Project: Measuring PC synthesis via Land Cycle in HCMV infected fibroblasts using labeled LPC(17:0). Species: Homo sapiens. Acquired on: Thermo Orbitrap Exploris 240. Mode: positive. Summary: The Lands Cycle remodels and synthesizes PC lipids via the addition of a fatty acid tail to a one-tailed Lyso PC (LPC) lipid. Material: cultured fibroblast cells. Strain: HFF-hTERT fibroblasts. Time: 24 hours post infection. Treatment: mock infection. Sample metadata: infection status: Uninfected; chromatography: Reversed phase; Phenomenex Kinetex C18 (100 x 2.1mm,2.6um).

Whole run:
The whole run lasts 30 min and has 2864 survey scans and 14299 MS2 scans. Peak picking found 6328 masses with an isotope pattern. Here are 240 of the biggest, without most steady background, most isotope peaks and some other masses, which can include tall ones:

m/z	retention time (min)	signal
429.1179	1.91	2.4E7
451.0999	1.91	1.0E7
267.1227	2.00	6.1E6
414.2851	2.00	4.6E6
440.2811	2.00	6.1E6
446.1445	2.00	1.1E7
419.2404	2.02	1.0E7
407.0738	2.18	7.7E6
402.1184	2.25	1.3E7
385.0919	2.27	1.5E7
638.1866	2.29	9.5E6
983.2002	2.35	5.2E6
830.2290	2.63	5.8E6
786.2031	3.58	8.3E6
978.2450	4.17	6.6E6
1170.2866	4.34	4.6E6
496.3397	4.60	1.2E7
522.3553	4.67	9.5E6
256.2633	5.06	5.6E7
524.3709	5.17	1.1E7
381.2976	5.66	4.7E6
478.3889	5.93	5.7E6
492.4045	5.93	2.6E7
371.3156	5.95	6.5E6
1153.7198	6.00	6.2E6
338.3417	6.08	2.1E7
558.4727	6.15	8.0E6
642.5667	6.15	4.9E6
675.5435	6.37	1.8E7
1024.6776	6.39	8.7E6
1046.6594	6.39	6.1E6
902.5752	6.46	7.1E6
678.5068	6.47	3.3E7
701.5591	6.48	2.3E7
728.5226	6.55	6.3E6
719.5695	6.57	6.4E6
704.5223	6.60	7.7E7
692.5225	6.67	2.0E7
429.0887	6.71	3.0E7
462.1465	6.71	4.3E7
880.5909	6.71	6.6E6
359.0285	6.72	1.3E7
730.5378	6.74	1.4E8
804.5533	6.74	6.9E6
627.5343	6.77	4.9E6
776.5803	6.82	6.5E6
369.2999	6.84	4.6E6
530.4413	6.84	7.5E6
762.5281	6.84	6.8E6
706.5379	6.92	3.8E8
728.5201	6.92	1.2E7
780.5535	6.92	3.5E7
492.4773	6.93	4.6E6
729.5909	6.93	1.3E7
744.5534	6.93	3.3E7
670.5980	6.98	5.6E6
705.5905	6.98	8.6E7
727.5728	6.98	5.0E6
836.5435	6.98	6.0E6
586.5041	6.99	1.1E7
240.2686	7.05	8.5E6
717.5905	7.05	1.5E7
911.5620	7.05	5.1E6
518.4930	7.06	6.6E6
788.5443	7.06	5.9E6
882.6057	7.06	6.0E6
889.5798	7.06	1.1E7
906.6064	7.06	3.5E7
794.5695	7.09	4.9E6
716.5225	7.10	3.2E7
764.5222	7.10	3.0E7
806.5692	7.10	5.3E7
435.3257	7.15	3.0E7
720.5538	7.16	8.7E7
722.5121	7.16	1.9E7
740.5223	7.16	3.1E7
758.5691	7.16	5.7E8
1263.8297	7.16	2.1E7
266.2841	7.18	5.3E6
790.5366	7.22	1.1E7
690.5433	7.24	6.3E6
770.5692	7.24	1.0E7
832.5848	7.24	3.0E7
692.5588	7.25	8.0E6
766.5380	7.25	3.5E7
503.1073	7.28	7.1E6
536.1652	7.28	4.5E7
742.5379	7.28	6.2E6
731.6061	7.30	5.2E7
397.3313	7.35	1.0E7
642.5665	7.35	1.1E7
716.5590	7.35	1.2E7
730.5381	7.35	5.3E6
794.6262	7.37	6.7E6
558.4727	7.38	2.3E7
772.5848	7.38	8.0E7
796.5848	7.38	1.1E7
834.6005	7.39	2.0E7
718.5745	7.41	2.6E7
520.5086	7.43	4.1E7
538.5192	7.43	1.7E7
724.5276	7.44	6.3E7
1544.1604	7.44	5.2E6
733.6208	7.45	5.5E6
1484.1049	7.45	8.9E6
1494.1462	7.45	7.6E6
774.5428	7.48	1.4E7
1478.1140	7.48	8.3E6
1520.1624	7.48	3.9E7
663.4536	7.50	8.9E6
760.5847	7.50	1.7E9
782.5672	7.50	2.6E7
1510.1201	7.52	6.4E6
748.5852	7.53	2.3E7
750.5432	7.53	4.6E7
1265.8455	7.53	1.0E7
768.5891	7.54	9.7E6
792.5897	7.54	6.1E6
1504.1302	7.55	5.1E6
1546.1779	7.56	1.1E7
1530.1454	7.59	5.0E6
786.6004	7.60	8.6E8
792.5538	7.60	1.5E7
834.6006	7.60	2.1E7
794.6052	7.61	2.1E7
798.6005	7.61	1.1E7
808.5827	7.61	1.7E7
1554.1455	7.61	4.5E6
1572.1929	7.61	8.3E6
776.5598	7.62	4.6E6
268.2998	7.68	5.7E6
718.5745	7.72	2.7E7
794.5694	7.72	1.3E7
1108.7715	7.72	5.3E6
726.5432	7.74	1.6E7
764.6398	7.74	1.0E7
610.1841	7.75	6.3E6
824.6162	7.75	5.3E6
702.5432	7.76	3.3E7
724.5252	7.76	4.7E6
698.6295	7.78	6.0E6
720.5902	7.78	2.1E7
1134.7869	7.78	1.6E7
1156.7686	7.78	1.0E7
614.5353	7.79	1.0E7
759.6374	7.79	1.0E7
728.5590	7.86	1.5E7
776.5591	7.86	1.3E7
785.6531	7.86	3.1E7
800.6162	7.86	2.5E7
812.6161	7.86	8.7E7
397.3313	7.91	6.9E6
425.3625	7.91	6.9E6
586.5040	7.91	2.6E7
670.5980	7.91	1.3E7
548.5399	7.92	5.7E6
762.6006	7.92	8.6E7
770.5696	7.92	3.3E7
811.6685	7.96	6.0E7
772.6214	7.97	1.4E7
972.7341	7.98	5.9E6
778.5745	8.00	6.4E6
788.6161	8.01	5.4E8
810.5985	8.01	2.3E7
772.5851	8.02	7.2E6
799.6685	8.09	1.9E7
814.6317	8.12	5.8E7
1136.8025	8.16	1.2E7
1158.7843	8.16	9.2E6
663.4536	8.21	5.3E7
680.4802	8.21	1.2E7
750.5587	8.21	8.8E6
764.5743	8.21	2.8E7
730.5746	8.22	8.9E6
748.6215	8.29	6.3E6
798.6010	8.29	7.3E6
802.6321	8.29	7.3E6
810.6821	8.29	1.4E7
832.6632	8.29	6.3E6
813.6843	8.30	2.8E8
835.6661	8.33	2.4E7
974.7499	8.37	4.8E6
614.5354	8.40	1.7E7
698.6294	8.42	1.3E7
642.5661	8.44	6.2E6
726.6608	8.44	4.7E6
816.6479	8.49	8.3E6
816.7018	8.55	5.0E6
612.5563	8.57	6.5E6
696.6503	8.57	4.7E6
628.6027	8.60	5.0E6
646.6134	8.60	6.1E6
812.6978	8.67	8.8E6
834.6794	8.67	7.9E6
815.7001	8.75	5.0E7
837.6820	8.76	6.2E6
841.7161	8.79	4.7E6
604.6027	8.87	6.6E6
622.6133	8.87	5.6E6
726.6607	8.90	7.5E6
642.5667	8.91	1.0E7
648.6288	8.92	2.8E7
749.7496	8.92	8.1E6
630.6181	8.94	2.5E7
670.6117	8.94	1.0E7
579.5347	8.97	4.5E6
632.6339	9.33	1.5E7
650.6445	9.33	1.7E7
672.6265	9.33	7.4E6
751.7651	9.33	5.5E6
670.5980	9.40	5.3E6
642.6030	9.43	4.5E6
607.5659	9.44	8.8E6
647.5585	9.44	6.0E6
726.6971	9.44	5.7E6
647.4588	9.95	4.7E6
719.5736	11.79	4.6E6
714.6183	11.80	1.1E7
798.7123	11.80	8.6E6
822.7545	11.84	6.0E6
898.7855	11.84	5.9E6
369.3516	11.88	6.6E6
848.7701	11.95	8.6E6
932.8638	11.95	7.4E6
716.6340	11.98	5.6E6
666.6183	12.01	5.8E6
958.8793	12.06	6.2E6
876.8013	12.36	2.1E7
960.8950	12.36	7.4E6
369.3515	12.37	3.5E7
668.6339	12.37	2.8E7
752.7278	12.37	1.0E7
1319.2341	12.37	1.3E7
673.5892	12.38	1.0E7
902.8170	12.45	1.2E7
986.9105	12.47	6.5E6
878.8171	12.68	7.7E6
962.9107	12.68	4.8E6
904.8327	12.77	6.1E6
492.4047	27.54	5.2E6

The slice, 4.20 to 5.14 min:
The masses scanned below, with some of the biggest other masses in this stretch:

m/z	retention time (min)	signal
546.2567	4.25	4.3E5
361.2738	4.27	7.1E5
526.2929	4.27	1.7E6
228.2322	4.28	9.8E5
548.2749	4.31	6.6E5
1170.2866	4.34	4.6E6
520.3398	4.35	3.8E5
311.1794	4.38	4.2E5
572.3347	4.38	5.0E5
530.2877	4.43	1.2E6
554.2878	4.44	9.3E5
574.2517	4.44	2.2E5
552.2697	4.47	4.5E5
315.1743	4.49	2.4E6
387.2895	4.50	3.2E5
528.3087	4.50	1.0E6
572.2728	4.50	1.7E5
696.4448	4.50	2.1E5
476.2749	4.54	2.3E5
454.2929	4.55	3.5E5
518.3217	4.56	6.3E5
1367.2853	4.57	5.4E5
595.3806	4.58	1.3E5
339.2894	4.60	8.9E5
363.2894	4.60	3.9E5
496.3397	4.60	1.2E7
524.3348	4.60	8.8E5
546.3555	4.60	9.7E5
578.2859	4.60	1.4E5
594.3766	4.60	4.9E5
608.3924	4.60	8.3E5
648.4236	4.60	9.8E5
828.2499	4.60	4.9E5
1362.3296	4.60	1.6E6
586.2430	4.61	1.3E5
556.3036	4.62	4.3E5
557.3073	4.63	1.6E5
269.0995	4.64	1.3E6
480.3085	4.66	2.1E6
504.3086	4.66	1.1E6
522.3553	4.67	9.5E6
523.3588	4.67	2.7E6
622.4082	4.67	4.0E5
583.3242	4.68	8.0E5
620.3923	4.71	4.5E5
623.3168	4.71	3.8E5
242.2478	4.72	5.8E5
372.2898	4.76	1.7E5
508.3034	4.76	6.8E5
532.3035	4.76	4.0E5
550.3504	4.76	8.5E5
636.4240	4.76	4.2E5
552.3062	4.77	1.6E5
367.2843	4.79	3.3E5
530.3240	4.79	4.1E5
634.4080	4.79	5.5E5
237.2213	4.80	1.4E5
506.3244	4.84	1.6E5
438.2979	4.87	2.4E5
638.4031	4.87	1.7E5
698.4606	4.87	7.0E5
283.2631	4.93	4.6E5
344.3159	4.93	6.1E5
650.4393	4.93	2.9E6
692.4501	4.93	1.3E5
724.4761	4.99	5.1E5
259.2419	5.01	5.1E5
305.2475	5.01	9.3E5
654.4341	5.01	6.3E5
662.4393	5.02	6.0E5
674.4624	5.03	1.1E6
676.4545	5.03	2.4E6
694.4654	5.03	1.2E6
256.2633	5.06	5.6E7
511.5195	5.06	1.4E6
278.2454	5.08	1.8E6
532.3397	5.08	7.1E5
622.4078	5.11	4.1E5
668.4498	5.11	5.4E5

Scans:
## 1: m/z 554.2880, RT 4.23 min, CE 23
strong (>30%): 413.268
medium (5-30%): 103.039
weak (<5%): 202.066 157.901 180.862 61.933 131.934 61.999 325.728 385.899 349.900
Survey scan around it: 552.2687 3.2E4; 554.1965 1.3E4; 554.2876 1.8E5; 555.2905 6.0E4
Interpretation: Precursor loses C2H8NO4P to 413.268. Formula: undetermined. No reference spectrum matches.

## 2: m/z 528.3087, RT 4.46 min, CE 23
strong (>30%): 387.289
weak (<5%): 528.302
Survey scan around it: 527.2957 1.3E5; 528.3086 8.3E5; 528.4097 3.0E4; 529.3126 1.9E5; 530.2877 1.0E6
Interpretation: lysophosphatidylethanolamine; LPE 22:5; C27H46NO7P; [M+H]+.
Fragment ions: m/z 528.302 C27H47NO7P+ (precursor) | m/z 387.289 C25H39O3+

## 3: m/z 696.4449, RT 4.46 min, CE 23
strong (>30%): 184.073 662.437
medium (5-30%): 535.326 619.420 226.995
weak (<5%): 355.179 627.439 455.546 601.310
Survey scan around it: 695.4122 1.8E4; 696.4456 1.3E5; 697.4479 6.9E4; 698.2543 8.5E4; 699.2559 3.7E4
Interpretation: Candidate ion formulas, none certain: C34H67NO11P+, score 0.67; C39H63NNaO8+, score 0.33. Top candidate: [M+H]+ of C34H66NO11P. If C34H67NO11P+: peaks explained: 226.995 C5H8O8P+, 184.073 C5H15NO4P+. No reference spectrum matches.

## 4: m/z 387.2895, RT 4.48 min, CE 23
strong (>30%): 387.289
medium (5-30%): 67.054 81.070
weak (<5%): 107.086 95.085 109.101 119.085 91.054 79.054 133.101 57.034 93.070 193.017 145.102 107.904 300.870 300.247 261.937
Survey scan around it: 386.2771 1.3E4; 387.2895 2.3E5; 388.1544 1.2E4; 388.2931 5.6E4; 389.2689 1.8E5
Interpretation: Comes out with scan 2, which has this ion among its fragments, so it may be a piece broken off in the ion source. From this scan alone: Best ion formula, uncertain: C25H39O3+. (p = 0.80).
Fragment ions: m/z 387.289 C25H39O3+ (precursor) | m/z 145.102 C11H13+ | m/z 133.101 C10H13+ | m/z 119.085 C9H11+ | m/z 109.101 C8H13+ | m/z 107.086 C8H11+ | m/z 95.085 C7H11+ | m/z 93.070 C7H9+ | m/z 91.054 C7H7+ | m/z 81.070 C6H9+ | m/z 79.054 C6H7+ | m/z 67.054 C5H7+ | m/z 57.034 C3H5O+

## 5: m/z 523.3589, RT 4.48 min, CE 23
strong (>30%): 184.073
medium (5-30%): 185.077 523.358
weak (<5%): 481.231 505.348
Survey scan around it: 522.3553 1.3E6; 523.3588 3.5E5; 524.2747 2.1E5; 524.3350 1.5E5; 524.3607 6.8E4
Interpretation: Ion formula C26H53NO7P+; adduct and structure open. The selected precursor is its M+1 isotope peak. (p = 0.97)

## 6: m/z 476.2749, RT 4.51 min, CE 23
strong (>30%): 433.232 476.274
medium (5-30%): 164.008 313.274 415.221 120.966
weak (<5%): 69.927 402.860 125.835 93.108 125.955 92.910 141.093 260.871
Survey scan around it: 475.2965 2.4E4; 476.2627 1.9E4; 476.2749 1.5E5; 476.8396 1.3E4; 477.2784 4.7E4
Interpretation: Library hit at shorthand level: LPE 16:0 | C21H44NO7P | [M+Na]+.
Fragment ions: m/z 476.274 C21H44NNaO7P+ (precursor) | m/z 433.232 C19H39NaO7P+ (loss of C2H5N) | m/z 415.221 C19H37NaO6P+ (loss of C2H7NO) | m/z 313.274 C19H37O3+ | m/z 164.008 C2H8NNaO4P+

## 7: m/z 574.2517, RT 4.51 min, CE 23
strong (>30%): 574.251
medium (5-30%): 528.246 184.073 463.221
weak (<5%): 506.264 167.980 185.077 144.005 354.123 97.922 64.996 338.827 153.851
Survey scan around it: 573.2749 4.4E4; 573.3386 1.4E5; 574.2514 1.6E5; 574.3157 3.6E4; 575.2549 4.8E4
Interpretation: Precursor loses CH2O2 to 528.246. Candidate ion formulas, none certain: C30H37N3NaO7+, score 0.17. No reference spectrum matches.

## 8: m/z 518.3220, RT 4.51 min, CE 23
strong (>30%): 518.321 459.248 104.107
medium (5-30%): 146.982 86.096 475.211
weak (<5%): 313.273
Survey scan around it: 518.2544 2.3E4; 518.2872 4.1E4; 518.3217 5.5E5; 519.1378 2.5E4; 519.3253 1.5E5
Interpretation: Lipid LPC 16:0 (C24H50NO7P, [M+Na]+), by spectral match. Branching and the place of the chain on the backbone are not determined.
Fragment ions: m/z 518.321 C24H50NNaO7P+ (precursor) | m/z 459.248 C21H41NaO7P+ (loss of C3H9N) | m/z 313.273 C19H37O3+ | m/z 146.982 C2H5NaO4P+ | m/z 104.107 C5H14NO+ | m/z 86.096 C5H12N+

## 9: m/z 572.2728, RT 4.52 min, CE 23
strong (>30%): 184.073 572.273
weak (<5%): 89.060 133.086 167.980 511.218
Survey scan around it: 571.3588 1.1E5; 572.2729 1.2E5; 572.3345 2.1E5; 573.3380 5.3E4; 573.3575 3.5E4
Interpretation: Elutes with scan 2, and together they fit one molecule, C27H46NO7P, as [M+H]+ there and [M+2Na-H]+ here. From this scan alone: Candidate ion formulas, none certain: C31H39N3NaO6+, score 0.15. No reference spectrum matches. The spectrum may be mixed.

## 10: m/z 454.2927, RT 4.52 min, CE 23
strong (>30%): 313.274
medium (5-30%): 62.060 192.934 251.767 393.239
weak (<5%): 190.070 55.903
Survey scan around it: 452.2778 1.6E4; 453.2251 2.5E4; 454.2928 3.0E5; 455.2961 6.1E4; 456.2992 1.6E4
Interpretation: Comes out with scan 6, and together they fit one molecule, C21H44NO7P, as [M+Na]+ there and [M+H]+ here. Fragments are those of a lysophosphatidylethanolamine. Mass fits LPE 16:0, C21H44NO7P, as [M+H]+.
Fragment ions: m/z 393.239 C19H38O6P+ (loss of C2H7NO) | m/z 313.274 C19H37O3+ | m/z 62.060 C2H8NO+

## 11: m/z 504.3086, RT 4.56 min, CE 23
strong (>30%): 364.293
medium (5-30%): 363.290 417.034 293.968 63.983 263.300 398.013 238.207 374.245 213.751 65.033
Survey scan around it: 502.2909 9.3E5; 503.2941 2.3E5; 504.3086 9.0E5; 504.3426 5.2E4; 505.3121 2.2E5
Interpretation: Best ion formula, uncertain: C25H47NO7P+.

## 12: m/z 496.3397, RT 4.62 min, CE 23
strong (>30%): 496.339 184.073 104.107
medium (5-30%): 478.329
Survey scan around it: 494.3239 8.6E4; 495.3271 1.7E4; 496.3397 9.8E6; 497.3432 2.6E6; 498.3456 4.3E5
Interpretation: Elutes with scan 8, and the two masses fit one molecule, C24H50NO7P, as [M+Na]+ there and [M+H]+ here. Fragments are those of a lysophosphatidylcholine. Mass fits LPC 16:0, C24H50NO7P, as [M+H]+. The spectrum gives chain length, not branching or attachment site.
Fragment ions: m/z 496.339 C24H51NO7P+ (precursor) | m/z 478.329 C24H49NO6P+ (loss of H2O) | m/z 184.073 C5H15NO4P+ | m/z 104.107 C5H14NO+

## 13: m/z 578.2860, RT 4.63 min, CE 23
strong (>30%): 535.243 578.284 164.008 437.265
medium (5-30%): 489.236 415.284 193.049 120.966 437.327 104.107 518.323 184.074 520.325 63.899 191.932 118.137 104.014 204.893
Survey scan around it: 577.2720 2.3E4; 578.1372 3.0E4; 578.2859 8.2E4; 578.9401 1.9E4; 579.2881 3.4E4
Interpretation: Ion formula C28H46NNaO8P+; adduct and structure open. (p = 0.98).
Fragment ions: m/z 578.284 C28H46NNaO8P+ (precursor) | m/z 535.243 C26H41NaO8P+ (loss of C2H5N) | m/z 489.236 C25H39NaO6P+ (loss of C3H7NO2) | m/z 437.327 C26H45O5+ | m/z 437.265 C26H38NaO4+ | m/z 415.284 C26H39O4+ | m/z 193.049 C10H9O4+ | m/z 164.008 C2H8NNaO4P+ | m/z 104.107 C5H14NO+

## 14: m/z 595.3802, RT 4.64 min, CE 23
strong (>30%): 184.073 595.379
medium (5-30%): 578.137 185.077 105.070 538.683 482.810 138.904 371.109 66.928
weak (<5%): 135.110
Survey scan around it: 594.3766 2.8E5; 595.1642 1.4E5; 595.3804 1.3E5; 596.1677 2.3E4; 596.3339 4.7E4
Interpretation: A weak lead: PC 21:1;O, C29H56NO9P, [M+H]+. The selected precursor is its M+1 isotope peak. (p = 0.59) The spectrum may be mixed.

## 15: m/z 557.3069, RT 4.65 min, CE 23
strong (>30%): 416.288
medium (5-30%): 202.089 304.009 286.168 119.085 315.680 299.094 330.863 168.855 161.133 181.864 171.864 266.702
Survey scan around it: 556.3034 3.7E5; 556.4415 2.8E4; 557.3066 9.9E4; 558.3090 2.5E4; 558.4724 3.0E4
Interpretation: Best ion formula, uncertain: C28H47NO8P+. The selected precursor is its M+1 isotope peak.

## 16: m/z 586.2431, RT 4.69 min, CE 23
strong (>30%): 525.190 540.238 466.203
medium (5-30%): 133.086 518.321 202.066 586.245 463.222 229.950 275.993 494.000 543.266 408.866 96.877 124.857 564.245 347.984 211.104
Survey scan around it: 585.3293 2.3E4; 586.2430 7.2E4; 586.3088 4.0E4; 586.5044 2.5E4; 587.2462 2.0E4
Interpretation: Precursor loses CH2O2 to 540.238. Candidate ion formulas, none certain: C26H40N3O10S+, score 0.11. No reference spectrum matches. The spectrum may be mixed.

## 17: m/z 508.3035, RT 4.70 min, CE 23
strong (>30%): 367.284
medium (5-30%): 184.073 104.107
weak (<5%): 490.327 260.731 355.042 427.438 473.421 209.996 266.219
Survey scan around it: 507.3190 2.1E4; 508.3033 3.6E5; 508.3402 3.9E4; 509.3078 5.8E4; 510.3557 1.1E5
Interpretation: Ion formula C24H47NO8P+; adduct and structure open. (p = 0.97). Likely class: Glycerophospholipids.
Fragment ions: m/z 367.284 C22H39O4+ | m/z 184.073 C5H15NO4P+ | m/z 104.107 C5H14NO+

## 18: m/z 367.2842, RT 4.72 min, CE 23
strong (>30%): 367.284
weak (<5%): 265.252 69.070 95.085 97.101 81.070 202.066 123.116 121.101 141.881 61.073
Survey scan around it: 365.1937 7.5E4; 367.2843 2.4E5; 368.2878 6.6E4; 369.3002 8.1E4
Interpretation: Appears at about the same time as scan 17, whose fragments include this mass, so it may be a piece formed before the scan. From this scan alone: Ion formula C22H39O4+; adduct and structure open. (p = 0.97).
Fragment ions: m/z 367.284 C22H39O4+ (precursor) | m/z 265.252 C18H33O+ | m/z 123.116 C9H15+ | m/z 121.101 C9H13+ | m/z 97.101 C7H13+ | m/z 95.085 C7H11+ | m/z 81.070 C6H9+ | m/z 69.070 C5H9+

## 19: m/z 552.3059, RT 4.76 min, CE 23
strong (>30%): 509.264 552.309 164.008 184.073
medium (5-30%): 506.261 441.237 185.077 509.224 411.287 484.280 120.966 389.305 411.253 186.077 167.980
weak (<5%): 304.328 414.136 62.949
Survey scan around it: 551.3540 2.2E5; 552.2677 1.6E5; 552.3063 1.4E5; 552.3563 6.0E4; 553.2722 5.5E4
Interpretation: Ion formula C27H48NNaO7P+; adduct and structure open. (p = 0.97).
Fragment ions: m/z 552.309 C27H48NNaO7P+ (precursor) | m/z 509.264 C25H43NaO7P+ (loss of C2H5N) | m/z 484.280 C23H44NNaO6P+ (loss of C4H4O) | m/z 441.237 C21H39NaO6P+ | m/z 411.253 C26H35O4+ | m/z 389.305 C25H41O3+ | m/z 164.008 C2H8NNaO4P+

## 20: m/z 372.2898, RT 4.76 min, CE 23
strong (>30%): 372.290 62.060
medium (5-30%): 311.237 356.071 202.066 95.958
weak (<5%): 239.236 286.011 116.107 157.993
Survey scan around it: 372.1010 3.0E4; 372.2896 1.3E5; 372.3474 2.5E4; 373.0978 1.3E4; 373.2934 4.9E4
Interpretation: Level 3: NAE 22:6 | C24H37NO2 | [M+H]+. The chain is known only by its carbons and double bonds.
Fragment ions: m/z 372.290 C24H38NO2+ (precursor) | m/z 311.237 C22H31O+ (loss of C2H7NO) | m/z 116.107 C6H14NO+ | m/z 62.060 C2H8NO+

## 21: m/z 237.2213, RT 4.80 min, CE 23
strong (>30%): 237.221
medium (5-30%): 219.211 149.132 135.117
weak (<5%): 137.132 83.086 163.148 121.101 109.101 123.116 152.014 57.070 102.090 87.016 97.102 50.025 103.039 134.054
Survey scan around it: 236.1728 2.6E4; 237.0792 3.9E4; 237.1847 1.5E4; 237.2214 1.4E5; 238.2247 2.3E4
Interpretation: Ion formula C16H29O+; adduct and structure open. (p = 1.00).
Fragment ions: m/z 237.221 C16H29O+ (precursor) | m/z 219.211 C16H27+ (loss of H2O) | m/z 163.148 C12H19+ (loss of C4H10O) | m/z 149.132 C11H17+ (loss of C5H12O) | m/z 137.132 C10H17+ | m/z 135.117 C10H15+ | m/z 123.116 C9H15+ | m/z 121.101 C9H13+ | m/z 109.101 C8H13+ | m/z 97.102 C7H13+ | m/z 83.086 C6H11+ | m/z 57.070 C4H9+

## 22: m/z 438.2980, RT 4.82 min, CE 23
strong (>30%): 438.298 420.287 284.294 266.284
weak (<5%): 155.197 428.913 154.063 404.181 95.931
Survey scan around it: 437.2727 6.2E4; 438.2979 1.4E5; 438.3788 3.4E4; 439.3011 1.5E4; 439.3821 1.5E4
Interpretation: [M+H]+ of LPE O-16:1, C21H44NO6P. (p = 0.91).
Fragment ions: m/z 438.298 C21H45NO6P+ (precursor) | m/z 420.287 C21H43NO5P+ (loss of H2O) | m/z 284.294 C18H38NO+ | m/z 266.284 C18H36N+ | m/z 154.063 C4H13NO3P+

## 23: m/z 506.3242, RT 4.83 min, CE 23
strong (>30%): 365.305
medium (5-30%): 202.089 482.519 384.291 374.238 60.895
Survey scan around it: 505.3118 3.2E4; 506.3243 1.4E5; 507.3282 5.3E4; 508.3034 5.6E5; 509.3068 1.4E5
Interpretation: Lipid: LPE 20:2 (C25H48NO7P, [M+H]+). The chain is known only by its carbons and double bonds.
Fragment ions: m/z 365.305 C23H41O3+

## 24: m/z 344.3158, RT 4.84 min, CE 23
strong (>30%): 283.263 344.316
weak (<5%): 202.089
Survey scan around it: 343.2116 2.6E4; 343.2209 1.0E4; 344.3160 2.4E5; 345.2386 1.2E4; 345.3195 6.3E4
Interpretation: Ion formula C20H42NO3+; adduct and structure open. (p = 0.98).
Fragment ions: m/z 344.316 C20H42NO3+ (precursor) | m/z 283.263 C18H35O2+ (loss of C2H7NO)

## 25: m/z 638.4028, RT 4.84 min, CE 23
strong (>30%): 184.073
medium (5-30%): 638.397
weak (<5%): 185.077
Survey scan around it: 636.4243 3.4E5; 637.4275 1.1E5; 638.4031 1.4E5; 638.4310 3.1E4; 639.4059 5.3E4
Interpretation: A weak lead: PC 23:1;O2, C31H60NO10P, [M+H]+. (p = 0.83).
Fragment ions: m/z 638.397 C31H61NO10P+ (precursor) | m/z 184.073 C5H15NO4P+

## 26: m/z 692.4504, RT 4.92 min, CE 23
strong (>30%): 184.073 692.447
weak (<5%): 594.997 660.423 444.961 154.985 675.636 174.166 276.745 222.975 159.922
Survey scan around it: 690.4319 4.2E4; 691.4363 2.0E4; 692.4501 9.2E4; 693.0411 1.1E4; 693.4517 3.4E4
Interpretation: Likely formula C35H66NO10P ([M+H]+, ion C35H67NO10P+). A better scan would help confirm this. (p = 0.71).
Fragment ions: m/z 692.447 C35H67NO10P+ (precursor) | m/z 660.423 C34H63NO9P+ (loss of CH4O) | m/z 184.073 C5H15NO4P+

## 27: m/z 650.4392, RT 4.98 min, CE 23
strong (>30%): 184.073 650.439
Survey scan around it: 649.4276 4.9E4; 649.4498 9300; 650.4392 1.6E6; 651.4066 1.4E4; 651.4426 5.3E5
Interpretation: A weak lead: PC 25:1;O, C33H64NO9P, [M+H]+. A better scan would help confirm this. (p = 0.67).
Fragment ions: m/z 650.439 C33H65NO9P+ (precursor) | m/z 184.073 C5H15NO4P+

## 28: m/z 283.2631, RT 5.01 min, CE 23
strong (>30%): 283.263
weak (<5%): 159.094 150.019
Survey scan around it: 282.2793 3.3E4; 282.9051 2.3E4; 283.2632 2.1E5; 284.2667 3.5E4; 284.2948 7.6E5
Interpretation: Elutes with scan 24, whose fragments include this mass, so it may be a piece formed before the scan. Going by this scan only: Ion formula C18H35O2+; adduct and structure open. Possibly formed in the source.

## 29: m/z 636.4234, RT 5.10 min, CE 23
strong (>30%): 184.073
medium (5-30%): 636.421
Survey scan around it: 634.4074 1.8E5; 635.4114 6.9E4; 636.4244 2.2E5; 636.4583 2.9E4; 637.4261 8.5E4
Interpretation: Best ion formula, uncertain: C32H63NO9P+. A better scan would help confirm this. (p = 0.78).
Fragment ions: m/z 636.421 C32H63NO9P+ (precursor) | m/z 184.073 C5H15NO4P+

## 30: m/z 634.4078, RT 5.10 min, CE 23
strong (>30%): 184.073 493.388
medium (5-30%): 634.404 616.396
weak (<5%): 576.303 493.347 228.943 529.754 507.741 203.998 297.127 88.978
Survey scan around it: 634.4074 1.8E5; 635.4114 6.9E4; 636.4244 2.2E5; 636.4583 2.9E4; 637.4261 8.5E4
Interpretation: Ion formula C32H61NO9P+; adduct and structure open. (p = 0.98).
Fragment ions: m/z 634.404 C32H61NO9P+ (precursor) | m/z 616.396 C32H59NO8P+ (loss of H2O) | m/z 493.388 C30H53O5+ | m/z 184.073 C5H15NO4P+

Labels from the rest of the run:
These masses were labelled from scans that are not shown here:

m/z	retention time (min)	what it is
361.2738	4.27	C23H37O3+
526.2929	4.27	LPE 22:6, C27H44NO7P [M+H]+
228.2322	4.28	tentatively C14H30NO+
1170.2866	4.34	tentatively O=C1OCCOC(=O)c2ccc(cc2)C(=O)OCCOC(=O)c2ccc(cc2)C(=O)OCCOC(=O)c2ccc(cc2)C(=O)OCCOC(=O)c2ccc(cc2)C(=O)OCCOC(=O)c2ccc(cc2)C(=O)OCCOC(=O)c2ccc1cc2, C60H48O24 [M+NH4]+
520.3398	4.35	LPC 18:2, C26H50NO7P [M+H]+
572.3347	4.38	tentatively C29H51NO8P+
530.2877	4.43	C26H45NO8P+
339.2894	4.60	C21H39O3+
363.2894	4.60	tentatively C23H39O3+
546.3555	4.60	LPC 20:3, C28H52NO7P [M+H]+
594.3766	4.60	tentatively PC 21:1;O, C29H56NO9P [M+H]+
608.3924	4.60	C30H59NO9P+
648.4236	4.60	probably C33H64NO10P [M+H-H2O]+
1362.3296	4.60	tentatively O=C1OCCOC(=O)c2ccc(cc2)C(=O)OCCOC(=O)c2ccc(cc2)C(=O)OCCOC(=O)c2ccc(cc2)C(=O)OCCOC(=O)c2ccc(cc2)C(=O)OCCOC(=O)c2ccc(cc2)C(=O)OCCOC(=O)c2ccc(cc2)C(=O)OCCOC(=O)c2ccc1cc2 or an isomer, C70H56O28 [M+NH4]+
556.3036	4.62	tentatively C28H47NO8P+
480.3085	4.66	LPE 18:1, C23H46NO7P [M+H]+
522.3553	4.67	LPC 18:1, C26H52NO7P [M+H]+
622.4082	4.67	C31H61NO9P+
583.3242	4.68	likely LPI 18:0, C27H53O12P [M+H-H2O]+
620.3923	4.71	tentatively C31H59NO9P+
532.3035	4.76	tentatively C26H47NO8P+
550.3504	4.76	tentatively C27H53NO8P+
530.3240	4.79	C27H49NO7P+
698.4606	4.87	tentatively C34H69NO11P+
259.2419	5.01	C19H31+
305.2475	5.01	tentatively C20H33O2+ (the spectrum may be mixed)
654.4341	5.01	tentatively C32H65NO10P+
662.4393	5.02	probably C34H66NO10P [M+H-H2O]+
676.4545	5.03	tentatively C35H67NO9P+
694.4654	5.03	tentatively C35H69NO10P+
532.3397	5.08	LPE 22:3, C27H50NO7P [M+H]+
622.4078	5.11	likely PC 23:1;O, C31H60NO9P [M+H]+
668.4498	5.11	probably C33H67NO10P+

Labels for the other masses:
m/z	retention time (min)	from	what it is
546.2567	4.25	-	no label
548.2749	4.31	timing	probably [M+Na]+ of the molecule that gives 526.2929 (LPE 22:6)
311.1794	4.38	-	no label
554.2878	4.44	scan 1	no label
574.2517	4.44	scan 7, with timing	probably [M+2Na-H]+ of the molecule that gives 530.2877 (C26H44NO8P)
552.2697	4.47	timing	probably [M+Na]+ of the molecule that gives 530.2877 (C26H44NO8P)
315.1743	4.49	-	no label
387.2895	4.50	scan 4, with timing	C25H39O3+, probably an in-source fragment of the molecule that gives 528.3087 (LPE 22:5)
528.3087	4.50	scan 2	LPE 22:5, C27H46NO7P [M+H]+
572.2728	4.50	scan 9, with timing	probably [M+2Na-H]+ of the molecule that gives 528.3087 (LPE 22:5)
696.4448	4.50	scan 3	no label
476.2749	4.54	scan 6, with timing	probably [M+Na]+ of the molecule that gives 454.2929 (LPE 16:0)
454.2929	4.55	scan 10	LPE 16:0, C21H44NO7P [M+H]+
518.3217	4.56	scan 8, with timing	probably [M+Na]+ of the molecule that gives 496.3397 (LPC 16:0)
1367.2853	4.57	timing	probably [M+Na]+ of the molecule that gives 1362.3296 (C70H56O28)
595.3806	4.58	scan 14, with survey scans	probably an isotope peak of 594.3766
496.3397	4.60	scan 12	LPC 16:0, C24H50NO7P [M+H]+
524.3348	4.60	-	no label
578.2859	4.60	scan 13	C28H46NNaO8P+
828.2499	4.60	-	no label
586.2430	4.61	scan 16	no label
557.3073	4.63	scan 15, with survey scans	probably an isotope peak of 556.3036
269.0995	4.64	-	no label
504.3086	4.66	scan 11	tentatively C25H47NO7P+
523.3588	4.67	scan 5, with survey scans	probably an isotope peak of 522.3553
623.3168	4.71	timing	probably [M+Na]+ of the molecule that gives 583.3242 (likely LPI 18:0)
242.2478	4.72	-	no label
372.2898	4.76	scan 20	NAE 22:6, C24H37NO2 [M+H]+
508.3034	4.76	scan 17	C24H47NO8P+
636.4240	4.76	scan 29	tentatively C32H63NO9P+
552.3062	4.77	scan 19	C27H48NNaO7P+
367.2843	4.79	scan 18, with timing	C22H39O4+, probably an in-source fragment of the molecule that gives 508.3034 (C24H47NO8P+)
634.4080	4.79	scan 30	C32H61NO9P+
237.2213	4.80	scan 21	C16H29O+
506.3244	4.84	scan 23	LPE 20:2, C25H48NO7P [M+H]+
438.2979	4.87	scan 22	LPE O-16:1, C21H44NO6P [M+H]+
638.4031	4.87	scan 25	tentatively PC 23:1;O2, C31H60NO10P [M+H]+
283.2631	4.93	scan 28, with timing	C18H35O2+, probably an in-source fragment of the molecule that gives 344.3159 (C20H42NO3+)
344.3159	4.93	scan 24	C20H42NO3+
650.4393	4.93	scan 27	tentatively PC 25:1;O, C33H64NO9P [M+H]+
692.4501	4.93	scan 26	probably C35H66NO10P [M+H]+
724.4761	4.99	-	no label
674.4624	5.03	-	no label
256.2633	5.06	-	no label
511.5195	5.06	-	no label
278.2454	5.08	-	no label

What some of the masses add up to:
- At 4.27 min, 2 masses probably come from one molecule, LPE 22:6 (C27H44NO7P): 526.2929 [M+H]+ and 548.2749 [M+Na]+.
- At 4.43 min, 3 masses probably come from one molecule, C26H44NO8P: 530.2877 [M+H]+, 552.2697 [M+Na]+ and 574.2517 [M+2Na-H]+.
- At 4.50 min, 3 masses probably come from one molecule, LPE 22:5 (C27H46NO7P): 528.3087 [M+H]+, 572.2728 [M+2Na-H]+ and 387.2895 fragment.
- At 4.55 min, 2 masses probably come from one molecule, LPE 16:0 (C21H44NO7P): 454.2929 [M+H]+ and 476.2749 [M+Na]+.
- At 4.60 min, 2 masses probably come from one molecule, LPC 16:0 (C24H50NO7P): 496.3397 [M+H]+ and 518.3217 [M+Na]+.
- At 4.60 min, 2 masses probably come from one molecule, tentatively O=C1OCCOC(=O)c2ccc(cc2)C(=O)OCCOC(=O)c2ccc(cc2)C(=O)OCCOC(=O)c2ccc(cc2)C(=O)OCCOC(=O)c2ccc(cc2)C(=O)OCCOC(=O)c2ccc(cc2)C(=O)OCCOC(=O)c2ccc(cc2)C(=O)OCCOC(=O)c2ccc1cc2 or an isomer (C70H56O28): 1362.3296 [M+NH4]+ and 1367.2853 [M+Na]+.
- At 4.68 min, 2 masses probably come from one molecule, likely LPI 18:0 (C27H53O12P): 583.3242 [M+H-H2O]+ and 623.3168 [M+Na]+.